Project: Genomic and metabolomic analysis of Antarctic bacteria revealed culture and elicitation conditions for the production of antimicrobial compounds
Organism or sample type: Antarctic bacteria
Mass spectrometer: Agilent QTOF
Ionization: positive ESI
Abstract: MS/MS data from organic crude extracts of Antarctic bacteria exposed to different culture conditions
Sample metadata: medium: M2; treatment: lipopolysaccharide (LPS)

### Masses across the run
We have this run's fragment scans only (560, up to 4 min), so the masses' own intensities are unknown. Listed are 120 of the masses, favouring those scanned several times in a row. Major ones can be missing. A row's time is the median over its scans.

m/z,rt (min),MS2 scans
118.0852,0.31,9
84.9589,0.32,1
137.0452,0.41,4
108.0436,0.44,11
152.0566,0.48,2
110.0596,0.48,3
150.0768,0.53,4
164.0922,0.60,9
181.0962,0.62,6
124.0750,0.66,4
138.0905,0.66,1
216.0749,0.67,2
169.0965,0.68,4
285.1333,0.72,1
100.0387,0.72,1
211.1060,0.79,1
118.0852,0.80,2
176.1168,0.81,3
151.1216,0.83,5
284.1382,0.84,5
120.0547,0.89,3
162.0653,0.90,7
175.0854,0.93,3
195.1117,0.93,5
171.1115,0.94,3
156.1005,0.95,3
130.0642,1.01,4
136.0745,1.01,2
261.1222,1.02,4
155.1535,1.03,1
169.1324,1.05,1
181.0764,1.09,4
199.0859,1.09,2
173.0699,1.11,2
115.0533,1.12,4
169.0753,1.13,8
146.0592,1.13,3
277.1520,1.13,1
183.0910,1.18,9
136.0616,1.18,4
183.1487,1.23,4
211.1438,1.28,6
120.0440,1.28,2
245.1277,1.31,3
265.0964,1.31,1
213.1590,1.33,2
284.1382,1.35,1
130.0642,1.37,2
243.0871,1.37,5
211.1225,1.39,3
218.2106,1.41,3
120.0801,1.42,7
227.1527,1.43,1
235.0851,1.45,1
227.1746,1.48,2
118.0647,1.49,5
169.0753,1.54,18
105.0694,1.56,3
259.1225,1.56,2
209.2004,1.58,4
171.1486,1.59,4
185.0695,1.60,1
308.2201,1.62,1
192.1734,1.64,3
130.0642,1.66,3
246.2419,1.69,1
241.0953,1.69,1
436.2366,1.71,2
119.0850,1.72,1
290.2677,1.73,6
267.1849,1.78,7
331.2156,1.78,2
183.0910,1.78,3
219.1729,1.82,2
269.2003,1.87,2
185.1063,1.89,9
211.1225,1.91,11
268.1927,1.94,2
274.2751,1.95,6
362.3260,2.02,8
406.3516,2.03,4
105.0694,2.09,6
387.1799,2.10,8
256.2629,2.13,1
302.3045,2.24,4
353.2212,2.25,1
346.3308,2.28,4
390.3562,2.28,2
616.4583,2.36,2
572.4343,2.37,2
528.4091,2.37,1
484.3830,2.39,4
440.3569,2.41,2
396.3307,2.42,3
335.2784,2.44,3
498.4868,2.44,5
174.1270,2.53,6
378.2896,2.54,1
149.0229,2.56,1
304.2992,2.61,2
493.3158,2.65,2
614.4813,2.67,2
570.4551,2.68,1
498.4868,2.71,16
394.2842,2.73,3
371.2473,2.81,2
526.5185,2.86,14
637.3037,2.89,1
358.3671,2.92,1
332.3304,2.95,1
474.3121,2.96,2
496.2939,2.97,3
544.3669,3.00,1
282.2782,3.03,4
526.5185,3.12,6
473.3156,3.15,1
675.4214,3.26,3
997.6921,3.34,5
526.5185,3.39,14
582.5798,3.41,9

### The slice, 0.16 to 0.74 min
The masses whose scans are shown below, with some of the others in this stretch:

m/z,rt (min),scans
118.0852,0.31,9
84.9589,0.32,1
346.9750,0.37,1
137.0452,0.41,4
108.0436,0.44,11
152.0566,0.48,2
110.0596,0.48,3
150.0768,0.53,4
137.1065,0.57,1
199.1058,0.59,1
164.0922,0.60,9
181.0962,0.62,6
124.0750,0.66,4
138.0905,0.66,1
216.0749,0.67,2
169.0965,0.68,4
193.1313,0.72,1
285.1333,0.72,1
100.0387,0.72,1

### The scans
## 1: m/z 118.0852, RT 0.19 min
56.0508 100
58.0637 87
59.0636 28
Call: Ion formula C5H12NO2+; adduct and structure open. Confidence 0.98.
Fragment ions:
- 56.0508 C3H6N+ (loss of C2H6O2)
- 58.0637 C3H8N+ (loss of C2H4O2)

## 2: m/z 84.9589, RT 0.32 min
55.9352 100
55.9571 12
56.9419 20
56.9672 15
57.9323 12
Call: Reads as inorganic or metal-containing ion. Confidence 0.80.

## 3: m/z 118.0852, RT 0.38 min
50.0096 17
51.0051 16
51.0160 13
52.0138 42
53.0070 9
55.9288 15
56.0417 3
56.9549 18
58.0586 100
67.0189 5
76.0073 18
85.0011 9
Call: Ion formula probably C5H12NO2+. Much of the strong signal is not assigned to this ion.

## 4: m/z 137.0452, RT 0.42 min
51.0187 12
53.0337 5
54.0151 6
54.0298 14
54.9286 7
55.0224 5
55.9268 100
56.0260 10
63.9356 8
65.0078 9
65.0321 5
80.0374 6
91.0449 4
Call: Ion formula probably C5H5N4O+. Much of the strong signal is not assigned to this ion.

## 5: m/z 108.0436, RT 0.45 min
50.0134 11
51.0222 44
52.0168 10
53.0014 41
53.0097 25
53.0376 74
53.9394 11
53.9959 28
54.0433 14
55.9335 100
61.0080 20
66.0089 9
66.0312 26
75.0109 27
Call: Ion C6H6NO+, likely [M+H]+ of C6H5NO; structure open. Confidence 0.85.
Fragment ions:
- 51.0222 C4H3+ (loss of C2H3NO)
- 52.0168 C3H2N+ (loss of C3H4O)
- 53.0014 C3HO+ (loss of C3H5N)
- 53.0376 C4H5+ (loss of C2HNO)
- 53.9959 C2NO+ (loss of C4H6)

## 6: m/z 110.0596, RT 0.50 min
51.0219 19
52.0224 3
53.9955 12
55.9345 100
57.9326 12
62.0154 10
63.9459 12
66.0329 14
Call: Ion C6H8NO+, likely [M+H]+ of C6H7NO; structure open. Much of the strong signal is not assigned to this ion.

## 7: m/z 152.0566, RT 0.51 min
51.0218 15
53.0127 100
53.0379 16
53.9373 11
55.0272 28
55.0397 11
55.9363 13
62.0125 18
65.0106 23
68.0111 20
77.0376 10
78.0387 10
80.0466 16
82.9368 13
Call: Ion formula probably C5H6N5O+. Confidence 0.63.
Fragment ions:
- 53.0127 C2HN2+ (loss of C3H5N3O)

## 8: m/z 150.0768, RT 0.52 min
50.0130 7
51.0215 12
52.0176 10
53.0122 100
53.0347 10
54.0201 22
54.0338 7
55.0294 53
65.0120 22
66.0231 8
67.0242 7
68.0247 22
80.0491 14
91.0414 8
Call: Ion C6H8N5+, likely [M+H]+ of C6H7N5; structure open. Confidence 0.94.
Fragment ions:
- 52.0176 C3H2N+ (loss of C3H6N4)
- 53.0122 C2HN2+ (loss of C4H7N3)
- 54.0338 C3H4N+ (loss of C3H4N4)
- 55.0294 C2H3N2+ (loss of C4H5N3)
- 65.0120 C3HN2+ (loss of C3H7N3)

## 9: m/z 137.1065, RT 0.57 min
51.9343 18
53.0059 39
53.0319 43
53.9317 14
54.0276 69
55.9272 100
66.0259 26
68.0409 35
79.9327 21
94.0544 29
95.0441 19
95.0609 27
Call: Ion formula probably C8H13N2+. Much of the strong signal is not assigned to this ion.

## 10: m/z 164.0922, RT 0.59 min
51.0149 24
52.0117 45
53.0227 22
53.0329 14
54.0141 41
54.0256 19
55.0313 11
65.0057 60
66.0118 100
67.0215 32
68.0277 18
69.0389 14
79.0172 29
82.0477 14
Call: Ion formula C7H10N5+; adduct and structure open. A better scan would help confirm this. Much of the strong signal is not assigned to this ion.

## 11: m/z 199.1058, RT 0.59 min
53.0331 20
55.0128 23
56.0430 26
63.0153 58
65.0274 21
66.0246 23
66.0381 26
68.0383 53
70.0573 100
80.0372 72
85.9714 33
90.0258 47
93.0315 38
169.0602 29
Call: Ion formula probably C9H15N2O3+. A better scan would help confirm this. Much of the strong signal is not assigned to this ion.

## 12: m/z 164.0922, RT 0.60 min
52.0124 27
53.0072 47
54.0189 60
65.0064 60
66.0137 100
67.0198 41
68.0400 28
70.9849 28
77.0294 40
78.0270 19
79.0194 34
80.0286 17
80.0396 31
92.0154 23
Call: Ion formula C7H10N5+; adduct and structure open. A better scan would help confirm this. Much of the strong signal is not assigned to this ion.

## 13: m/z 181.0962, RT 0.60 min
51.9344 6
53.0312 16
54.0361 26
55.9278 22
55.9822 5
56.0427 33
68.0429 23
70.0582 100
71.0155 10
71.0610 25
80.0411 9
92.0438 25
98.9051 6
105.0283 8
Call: Ion formula probably C9H13N2O2+. A better scan would help confirm this. Much of the strong signal is not assigned to this ion.

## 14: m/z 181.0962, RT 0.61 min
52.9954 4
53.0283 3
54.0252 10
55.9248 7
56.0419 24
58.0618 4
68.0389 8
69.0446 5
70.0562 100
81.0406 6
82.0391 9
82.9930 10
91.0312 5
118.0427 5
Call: Ion formula probably C9H13N2O2+. A better scan would help confirm this. Much of the strong signal is not assigned to this ion.

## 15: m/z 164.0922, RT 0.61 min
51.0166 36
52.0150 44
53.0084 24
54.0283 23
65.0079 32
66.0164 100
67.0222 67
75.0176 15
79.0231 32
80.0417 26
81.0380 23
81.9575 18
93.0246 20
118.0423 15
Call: Ion formula probably C7H10N5+. Much of the strong signal is not assigned to this ion.

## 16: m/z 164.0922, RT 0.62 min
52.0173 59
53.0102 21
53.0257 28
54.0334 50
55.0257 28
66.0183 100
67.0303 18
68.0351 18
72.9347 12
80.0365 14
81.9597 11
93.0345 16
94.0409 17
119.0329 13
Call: Ion formula C7H10N5+; adduct and structure open. A better scan would help confirm this. Confidence 0.98.
Fragment ions:
- 52.0173 C3H2N+ (loss of C4H8N4)
- 54.0334 C3H4N+ (loss of C4H6N4)
- 67.0303 C3H3N2+ (loss of C4H7N3)
- 94.0409 C4H4N3+ (loss of C3H6N2)

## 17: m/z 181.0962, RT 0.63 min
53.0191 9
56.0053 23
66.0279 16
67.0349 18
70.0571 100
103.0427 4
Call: Ion formula probably C9H13N2O2+. A better scan would help confirm this. Much of the strong signal is not assigned to this ion.

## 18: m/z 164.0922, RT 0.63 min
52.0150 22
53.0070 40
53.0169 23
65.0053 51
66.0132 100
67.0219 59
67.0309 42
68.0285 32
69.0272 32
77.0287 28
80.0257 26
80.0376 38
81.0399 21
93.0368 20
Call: Ion formula C7H10N5+; adduct and structure open. A better scan would help confirm this. Much of the strong signal is not assigned to this ion.

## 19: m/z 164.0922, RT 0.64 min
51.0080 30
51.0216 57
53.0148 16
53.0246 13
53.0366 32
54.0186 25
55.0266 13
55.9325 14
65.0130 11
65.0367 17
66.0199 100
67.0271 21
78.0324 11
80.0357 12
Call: Ion C7H10N5+, likely [M+H]+ of C7H9N5; structure open. A better scan would help confirm this. Confidence 0.93.
Chance of each structure for C7H9N5 [M+H]+:
- 6-dimethylaminopurine, CN(C)c1ncnc2nc[nH]c12 0.41
- other 0.59
Fragment ions:
- 51.0216 C4H3+ (loss of C3H7N5)
- 53.0148 C2HN2+ (loss of C5H9N3)
- 65.0130 C3HN2+ (loss of C4H9N3)
- 78.0324 C5H4N+ (loss of C2H6N4)

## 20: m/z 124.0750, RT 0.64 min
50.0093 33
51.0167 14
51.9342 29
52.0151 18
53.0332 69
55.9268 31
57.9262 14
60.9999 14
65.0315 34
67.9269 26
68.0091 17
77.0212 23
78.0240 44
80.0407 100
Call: Ion formula probably C7H10NO+. Much of the strong signal is not assigned to this ion.

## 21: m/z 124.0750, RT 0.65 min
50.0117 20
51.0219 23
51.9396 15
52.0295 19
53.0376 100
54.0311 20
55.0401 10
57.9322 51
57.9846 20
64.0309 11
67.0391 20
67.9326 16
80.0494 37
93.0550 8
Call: Ion C7H10NO+, likely [M+H]+ of C7H9NO; structure open. A better scan would help confirm this. Confidence 0.88.
Chance of each structure for C7H9NO [M+H]+:
- 2-(Pyridin-2-yl)ethanol, OCCc1ccccn1 0.17
- 3-ethyl-4-ethynylazetidin-2-one, C#CC1NC(=O)C1CC 0.05
- other 0.78
Fragment ions:
- 51.0219 C4H3+ (loss of C3H7NO)
- 53.0376 C4H5+ (loss of C3H5NO)
- 80.0494 C5H6N+ (loss of C2H4O)

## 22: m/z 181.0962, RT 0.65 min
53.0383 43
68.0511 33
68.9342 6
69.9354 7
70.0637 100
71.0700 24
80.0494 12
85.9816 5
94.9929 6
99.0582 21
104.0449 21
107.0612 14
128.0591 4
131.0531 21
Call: Ion formula C9H13N2O2+; adduct and structure open. A better scan would help confirm this. Confidence 0.98.
Fragment ions:
- 53.0383 C4H5+ (loss of C5H8N2O2)
- 70.0637 C4H8N+ (loss of C5H5NO2)
- 80.0494 C5H6N+ (loss of C4H7NO2)
- 107.0612 C6H7N2+ (loss of C3H6O2)

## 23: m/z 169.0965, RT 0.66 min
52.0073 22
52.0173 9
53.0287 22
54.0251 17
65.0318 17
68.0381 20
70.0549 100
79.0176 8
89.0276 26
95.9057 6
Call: Ion formula probably C8H13N2O2+. A better scan would help confirm this. Much of the strong signal is not assigned to this ion.

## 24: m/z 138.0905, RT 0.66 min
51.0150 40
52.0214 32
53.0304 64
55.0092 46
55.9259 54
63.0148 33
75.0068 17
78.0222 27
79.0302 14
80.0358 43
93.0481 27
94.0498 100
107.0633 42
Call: Ion formula probably C8H12NO+. A better scan would help confirm this. Much of the strong signal is not assigned to this ion.

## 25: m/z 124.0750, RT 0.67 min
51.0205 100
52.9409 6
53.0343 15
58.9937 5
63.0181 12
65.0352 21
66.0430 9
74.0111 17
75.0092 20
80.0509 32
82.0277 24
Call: Ion formula C7H10NO+; adduct and structure open. Much of the strong signal is not assigned to this ion.

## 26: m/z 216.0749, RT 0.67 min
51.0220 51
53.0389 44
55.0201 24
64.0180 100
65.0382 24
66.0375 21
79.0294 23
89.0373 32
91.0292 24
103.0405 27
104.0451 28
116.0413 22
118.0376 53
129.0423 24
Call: Ion formula probably C11H10N3O2+. A better scan would help confirm this. Confidence 0.83.
Fragment ions:
- 51.0220 C4H3+ (loss of C7H7N3O2)
- 53.0389 C4H5+ (loss of C7H5N3O2)
- 64.0180 C4H2N+ (loss of C7H8N2O2)
- 65.0382 C5H5+ (loss of C6H5N3O2)
- 79.0294 C4H3N2+ (loss of C7H7NO2)
- 89.0373 C7H5+ (loss of C4H5N3O2)
- 91.0292 C5H3N2+ (loss of C6H7NO2)

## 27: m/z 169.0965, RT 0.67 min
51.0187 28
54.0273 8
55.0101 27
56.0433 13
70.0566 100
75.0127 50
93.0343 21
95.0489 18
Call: Ion formula probably C8H13N2O2+. A better scan would help confirm this. Much of the strong signal is not assigned to this ion.

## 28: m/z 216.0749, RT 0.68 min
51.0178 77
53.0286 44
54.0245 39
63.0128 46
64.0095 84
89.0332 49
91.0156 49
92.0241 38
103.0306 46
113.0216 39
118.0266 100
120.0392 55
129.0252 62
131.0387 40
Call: Ion formula probably C11H10N3O2+. A better scan would help confirm this. Much of the strong signal is not assigned to this ion.

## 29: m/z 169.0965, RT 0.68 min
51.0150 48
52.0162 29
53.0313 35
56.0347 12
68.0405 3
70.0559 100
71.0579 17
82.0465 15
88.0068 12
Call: Ion C8H13N2O2+, likely [M+H]+ of C8H12N2O2; structure open. Much of the strong signal is not assigned to this ion.

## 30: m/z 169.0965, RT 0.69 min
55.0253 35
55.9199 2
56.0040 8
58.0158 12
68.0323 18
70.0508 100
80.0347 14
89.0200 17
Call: Ion formula probably C8H13N2O2+. A better scan would help confirm this. Confidence 0.73.

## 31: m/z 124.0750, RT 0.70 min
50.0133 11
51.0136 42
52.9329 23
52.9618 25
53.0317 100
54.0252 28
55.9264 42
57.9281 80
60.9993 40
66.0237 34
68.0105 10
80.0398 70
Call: Ion formula C7H10NO+; adduct and structure open. A better scan would help confirm this. Much of the strong signal is not assigned to this ion.

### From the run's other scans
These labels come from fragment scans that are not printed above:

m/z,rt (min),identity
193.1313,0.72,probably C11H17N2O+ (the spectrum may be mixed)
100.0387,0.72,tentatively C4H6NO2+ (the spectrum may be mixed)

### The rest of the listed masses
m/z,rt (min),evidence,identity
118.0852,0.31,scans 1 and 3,C5H12NO2+
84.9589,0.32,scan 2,probably an inorganic or metal-containing ion
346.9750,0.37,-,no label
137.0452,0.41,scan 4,tentatively C5H5N4O+ (the spectrum may be mixed)
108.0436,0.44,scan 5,probably C6H5NO [M+H]+
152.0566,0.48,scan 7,tentatively C5H6N5O+
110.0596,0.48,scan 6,probably C6H7NO [M+H]+ (the spectrum may be mixed)
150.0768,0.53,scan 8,probably C6H7N5 [M+H]+
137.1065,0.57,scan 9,tentatively C8H13N2+ (the spectrum may be mixed)
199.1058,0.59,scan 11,tentatively C9H15N2O3+ (the spectrum may be mixed)
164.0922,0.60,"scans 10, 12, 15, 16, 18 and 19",probably C7H9N5 [M+H]+
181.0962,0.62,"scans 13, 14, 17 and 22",tentatively C9H13N2O2+ (the spectrum may be mixed)
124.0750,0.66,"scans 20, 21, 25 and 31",probably C7H9NO [M+H]+
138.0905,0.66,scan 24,tentatively C8H12NO+ (the spectrum may be mixed)
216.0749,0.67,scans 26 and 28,tentatively C11H10N3O2+
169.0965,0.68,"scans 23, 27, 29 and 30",probably C8H12N2O2 [M+H]+ (the spectrum may be mixed)
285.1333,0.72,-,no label